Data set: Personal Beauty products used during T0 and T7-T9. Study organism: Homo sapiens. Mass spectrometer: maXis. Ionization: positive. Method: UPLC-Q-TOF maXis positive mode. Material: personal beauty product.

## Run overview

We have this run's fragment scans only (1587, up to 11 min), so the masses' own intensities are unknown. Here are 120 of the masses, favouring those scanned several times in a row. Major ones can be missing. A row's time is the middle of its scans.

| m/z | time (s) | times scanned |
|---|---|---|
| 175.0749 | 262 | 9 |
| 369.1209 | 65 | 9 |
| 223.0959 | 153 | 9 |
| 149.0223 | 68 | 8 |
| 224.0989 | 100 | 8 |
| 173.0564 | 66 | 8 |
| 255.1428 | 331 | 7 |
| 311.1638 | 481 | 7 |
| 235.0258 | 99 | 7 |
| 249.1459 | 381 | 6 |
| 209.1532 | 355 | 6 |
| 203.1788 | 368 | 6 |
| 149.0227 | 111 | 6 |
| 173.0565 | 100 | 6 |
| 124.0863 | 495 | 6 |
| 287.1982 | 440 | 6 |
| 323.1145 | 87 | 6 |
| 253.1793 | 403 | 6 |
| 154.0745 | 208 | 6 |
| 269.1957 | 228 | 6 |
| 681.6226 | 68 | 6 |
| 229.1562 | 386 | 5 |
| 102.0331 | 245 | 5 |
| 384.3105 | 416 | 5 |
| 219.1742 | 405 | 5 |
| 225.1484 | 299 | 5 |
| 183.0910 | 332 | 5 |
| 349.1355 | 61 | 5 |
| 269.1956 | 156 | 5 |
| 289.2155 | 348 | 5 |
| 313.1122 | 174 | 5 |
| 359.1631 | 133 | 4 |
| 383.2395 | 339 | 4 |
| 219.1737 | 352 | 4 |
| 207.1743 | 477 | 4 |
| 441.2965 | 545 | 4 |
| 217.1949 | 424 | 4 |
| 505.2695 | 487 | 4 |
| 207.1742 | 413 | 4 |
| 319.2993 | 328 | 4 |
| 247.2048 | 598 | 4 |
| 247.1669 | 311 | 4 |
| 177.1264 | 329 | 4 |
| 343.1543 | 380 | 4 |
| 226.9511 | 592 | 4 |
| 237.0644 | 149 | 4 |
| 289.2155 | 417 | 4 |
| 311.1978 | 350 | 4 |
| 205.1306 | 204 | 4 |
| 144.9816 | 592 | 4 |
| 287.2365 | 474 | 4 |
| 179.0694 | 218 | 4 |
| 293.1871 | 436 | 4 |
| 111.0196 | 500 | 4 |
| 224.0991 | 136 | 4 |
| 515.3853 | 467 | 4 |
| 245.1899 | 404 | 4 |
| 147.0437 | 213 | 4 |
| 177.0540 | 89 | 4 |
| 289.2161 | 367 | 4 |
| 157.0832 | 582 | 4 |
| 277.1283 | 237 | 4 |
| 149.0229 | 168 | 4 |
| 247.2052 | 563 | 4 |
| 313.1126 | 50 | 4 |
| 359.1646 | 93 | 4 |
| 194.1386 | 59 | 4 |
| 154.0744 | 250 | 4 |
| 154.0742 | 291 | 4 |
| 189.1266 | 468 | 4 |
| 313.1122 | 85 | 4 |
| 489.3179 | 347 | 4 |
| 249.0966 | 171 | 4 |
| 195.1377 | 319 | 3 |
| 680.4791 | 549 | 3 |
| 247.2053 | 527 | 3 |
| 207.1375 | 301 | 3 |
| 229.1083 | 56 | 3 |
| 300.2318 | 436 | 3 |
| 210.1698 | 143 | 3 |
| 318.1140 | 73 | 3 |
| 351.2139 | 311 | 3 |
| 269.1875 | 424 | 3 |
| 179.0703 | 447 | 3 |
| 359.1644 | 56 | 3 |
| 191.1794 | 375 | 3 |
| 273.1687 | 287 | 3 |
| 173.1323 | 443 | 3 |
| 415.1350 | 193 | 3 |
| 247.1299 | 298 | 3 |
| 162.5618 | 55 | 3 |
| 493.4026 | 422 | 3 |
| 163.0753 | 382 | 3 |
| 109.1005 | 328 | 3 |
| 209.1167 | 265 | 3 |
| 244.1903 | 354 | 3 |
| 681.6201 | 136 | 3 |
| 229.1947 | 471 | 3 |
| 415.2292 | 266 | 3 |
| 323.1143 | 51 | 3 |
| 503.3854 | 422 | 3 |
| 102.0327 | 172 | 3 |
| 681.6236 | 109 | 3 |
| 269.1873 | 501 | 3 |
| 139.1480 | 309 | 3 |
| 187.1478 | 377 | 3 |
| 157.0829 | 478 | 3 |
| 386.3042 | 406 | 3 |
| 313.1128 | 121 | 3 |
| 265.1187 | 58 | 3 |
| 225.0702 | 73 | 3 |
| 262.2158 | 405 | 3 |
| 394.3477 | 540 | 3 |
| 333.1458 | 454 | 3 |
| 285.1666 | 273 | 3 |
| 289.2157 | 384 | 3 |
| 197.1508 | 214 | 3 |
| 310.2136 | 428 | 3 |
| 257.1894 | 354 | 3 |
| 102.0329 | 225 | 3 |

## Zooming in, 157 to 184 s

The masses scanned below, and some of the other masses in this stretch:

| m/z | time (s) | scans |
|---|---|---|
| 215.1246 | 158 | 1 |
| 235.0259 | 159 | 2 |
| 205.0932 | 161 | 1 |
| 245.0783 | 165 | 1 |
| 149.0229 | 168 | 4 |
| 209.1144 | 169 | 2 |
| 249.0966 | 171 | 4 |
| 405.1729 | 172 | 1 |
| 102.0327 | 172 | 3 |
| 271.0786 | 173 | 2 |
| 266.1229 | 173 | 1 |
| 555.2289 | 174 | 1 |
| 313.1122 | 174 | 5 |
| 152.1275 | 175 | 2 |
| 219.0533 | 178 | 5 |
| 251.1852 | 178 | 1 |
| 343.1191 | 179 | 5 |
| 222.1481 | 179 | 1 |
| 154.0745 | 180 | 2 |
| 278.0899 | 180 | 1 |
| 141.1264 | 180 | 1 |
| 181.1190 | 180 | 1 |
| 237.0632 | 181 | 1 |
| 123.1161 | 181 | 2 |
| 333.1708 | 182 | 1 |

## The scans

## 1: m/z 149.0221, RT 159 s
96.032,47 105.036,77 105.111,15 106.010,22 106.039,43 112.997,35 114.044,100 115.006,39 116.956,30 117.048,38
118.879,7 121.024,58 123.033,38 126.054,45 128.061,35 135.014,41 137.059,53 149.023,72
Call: Best ion formula, uncertain: C8H5O3+. May be an in-source fragment. Some main peaks are unassigned, so the spectrum may be mixed.

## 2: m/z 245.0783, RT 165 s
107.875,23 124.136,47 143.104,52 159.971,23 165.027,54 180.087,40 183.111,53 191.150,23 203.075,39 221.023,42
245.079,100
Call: Composition C12H14NaO4+; not identified further. Another ion of the same compound would help confirm this. Some main peaks are unassigned, so the spectrum may be mixed.

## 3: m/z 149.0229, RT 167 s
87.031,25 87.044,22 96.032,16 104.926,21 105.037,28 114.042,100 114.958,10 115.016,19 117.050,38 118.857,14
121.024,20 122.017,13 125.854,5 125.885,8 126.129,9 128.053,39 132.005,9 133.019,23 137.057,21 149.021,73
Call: Small ions: 87.044 C4H7O2+.

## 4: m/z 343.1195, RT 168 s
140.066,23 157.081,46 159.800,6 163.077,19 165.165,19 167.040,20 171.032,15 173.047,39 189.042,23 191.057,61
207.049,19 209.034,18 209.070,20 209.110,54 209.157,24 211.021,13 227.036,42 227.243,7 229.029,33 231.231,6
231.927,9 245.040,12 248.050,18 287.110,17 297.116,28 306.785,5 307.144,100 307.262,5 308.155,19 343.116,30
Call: Mass differences fit HCl to 307.144. Small ions: 165.165 C12H21+.

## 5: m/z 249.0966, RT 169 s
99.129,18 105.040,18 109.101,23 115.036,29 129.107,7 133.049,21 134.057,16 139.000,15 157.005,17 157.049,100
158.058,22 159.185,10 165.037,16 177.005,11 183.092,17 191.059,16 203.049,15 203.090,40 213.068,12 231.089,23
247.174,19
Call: Best ion formula, uncertain: C10H17O7+. This scan alone may not settle the call.

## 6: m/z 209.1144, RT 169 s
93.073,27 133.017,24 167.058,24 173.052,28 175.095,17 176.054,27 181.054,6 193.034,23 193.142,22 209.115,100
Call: Best ion formula, uncertain: C10H18NaO3+. Another ion of the same compound would help confirm this. Some main peaks are unassigned, so the spectrum may be mixed.

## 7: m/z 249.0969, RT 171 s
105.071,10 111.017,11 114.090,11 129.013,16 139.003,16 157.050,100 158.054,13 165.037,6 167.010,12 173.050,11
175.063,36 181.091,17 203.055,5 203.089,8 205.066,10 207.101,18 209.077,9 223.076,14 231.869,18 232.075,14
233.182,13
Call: Best ion formula, uncertain: C10H17O7+. Some main peaks are unassigned, so the spectrum may be mixed.

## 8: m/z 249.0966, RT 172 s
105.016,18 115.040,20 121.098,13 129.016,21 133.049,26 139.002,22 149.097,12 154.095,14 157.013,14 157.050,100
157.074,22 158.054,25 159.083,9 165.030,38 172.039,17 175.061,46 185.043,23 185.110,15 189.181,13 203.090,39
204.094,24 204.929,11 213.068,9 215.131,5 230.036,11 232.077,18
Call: Likely formula C10H16O7 ([M+H]+, ion C10H17O7+). Some main peaks are unassigned, so the spectrum may be mixed.

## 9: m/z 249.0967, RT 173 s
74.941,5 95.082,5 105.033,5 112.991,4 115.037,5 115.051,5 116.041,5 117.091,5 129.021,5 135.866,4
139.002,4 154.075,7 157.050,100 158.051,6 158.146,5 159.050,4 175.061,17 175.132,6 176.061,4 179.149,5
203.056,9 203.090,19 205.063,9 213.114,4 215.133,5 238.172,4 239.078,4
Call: Likely formula C10H16O7 ([M+H]+, ion C10H17O7+).
Peak assignments: 105.033 = C7H5O+; 117.091 = C6H13O2+; 157.050 = C7H9O4+ loss of C3H8O3; 175.061 = C7H11O5+ loss of C3H6O2; 203.056 = C8H11O6+ loss of C2H6O; 203.090 = C9H15O5+ loss of CH2O2
Possible structures for C10H16O7 [M+H]+ (probability): 5-ethoxy-3-ethoxycarbonyl-3-hydroxy-5-oxopentanoic acid, CCOC(=O)CC(O)(CC(=O)O)C(=O)OCC: 18%; CCOC(=O)CC(O)(CC(=O)OCC)C(=O)O: 5%; not listed: 77%

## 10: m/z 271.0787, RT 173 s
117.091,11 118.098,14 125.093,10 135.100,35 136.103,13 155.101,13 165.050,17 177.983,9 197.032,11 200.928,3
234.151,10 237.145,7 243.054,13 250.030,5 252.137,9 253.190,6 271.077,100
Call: Elutes with scan 8, and together they fit one molecule, C10H16O7, as [M+H]+ there and [M+Na]+ here. The ion is then C10H16NaO7+.

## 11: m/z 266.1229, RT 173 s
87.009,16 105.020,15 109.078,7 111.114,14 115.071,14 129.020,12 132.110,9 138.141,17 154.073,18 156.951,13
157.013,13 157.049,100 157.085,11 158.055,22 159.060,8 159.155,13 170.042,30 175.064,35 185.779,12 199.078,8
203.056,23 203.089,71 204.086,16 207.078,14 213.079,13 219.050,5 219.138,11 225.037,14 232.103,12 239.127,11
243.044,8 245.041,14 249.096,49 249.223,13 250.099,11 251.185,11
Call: Comes out with scan 8, and the two masses fit one molecule, C10H16O7, as [M+H]+ there and [M+NH4]+ here. So this ion is probably C10H20NO7+.

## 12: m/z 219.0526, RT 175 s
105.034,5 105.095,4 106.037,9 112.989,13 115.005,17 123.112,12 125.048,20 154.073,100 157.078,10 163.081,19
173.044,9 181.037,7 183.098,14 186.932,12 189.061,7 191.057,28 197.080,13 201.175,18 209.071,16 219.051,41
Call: Mass differences fit CO to 191.057. Ranked ion formulas (unconfirmed): C8H12ClN2O3+, score 0.13.

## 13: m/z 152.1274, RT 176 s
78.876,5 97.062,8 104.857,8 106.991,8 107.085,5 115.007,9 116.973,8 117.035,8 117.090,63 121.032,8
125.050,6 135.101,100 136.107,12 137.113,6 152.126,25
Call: Mass differences fit NH3 to 135.101, H2O + NH3 to 117.090. Small ions: 135.101 C6H15O3+.

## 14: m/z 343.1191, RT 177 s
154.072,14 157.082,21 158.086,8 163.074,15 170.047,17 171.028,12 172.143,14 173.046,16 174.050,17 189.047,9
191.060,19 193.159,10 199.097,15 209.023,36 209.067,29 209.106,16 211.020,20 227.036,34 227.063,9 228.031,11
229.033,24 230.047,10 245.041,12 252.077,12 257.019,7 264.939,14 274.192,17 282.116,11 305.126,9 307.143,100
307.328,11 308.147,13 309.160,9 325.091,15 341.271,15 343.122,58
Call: Mass differences fit HCl to 307.143. Small ions: 172.143 C8H18N3O+.

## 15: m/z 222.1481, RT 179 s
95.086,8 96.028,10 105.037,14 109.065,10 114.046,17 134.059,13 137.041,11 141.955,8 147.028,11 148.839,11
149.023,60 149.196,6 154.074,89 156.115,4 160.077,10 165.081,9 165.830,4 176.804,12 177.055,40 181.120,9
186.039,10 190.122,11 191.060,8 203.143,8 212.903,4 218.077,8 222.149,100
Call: Mass differences fit CH4O to 190.122. Small ions: 95.086 C7H11+.

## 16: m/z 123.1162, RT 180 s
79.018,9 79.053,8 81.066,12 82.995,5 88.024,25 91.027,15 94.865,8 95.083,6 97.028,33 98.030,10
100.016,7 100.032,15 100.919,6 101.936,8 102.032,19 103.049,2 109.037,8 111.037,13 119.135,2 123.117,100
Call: Best ion formula, uncertain: C9H15+. This spectrum alone may not be enough to confirm it. Some main peaks are unassigned, so the spectrum may be mixed.

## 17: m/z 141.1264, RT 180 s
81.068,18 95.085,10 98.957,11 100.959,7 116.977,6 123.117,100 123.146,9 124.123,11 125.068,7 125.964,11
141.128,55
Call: Mass differences fit H2O to 123.117. Ranked ion formulas (unconfirmed): C9H17O+, score 0.78. Top candidate: [M+H]+ of C9H16O. Assuming C9H17O+: fragment formulas: 123.117 C9H15+, 95.085 C7H11+.

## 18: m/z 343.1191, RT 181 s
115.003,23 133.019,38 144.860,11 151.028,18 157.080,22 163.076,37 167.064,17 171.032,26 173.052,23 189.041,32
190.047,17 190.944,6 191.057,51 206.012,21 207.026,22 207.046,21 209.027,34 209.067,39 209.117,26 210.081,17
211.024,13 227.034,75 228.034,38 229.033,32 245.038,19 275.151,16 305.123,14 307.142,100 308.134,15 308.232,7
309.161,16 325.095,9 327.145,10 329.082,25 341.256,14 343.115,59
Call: Mass differences fit HCl to 307.142. Small ions: 115.003 C4H3O4+.

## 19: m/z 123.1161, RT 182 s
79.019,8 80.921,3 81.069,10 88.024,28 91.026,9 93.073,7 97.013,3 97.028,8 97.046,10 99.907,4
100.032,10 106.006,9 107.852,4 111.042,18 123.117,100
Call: Best ion formula, uncertain: C9H15+. This spectrum alone may not be enough to confirm it.

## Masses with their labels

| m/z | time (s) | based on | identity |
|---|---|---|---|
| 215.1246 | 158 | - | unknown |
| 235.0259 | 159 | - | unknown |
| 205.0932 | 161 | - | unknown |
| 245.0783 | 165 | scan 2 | probably C12H14NaO4+ (the spectrum may be mixed) |
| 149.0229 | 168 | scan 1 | tentatively C8H5O3+ (the spectrum may be mixed) |
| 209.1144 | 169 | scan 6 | tentatively C10H18NaO3+ (the spectrum may be mixed) |
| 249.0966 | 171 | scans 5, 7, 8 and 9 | probably C10H16O7 [M+H]+ (the spectrum may be mixed) |
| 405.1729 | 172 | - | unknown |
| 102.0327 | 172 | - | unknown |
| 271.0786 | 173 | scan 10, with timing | probably [M+Na]+ of the molecule that gives 249.0966 (C10H16O7) |
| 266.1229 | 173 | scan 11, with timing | probably [M+NH4]+ of the molecule that gives 249.0966 (C10H16O7) |
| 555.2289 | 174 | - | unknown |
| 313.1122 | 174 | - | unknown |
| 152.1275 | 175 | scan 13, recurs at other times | unknown (perhaps background, or a peak's tail) |
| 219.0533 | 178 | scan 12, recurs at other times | unknown (perhaps background, or a peak's tail) |
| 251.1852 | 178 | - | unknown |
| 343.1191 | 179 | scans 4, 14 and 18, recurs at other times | unknown (perhaps background, or a peak's tail) |
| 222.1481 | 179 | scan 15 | unknown |
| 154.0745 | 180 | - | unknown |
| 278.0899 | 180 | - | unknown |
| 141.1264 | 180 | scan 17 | unknown |
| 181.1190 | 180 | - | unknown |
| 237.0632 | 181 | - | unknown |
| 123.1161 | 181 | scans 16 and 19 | tentatively C9H15+ (the spectrum may be mixed) |
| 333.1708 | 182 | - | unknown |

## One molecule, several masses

- At 171 s, 3 masses probably come from one molecule, C10H16O7: 249.0966 [M+H]+, 271.0786 [M+Na]+ and 266.1229 [M+NH4]+.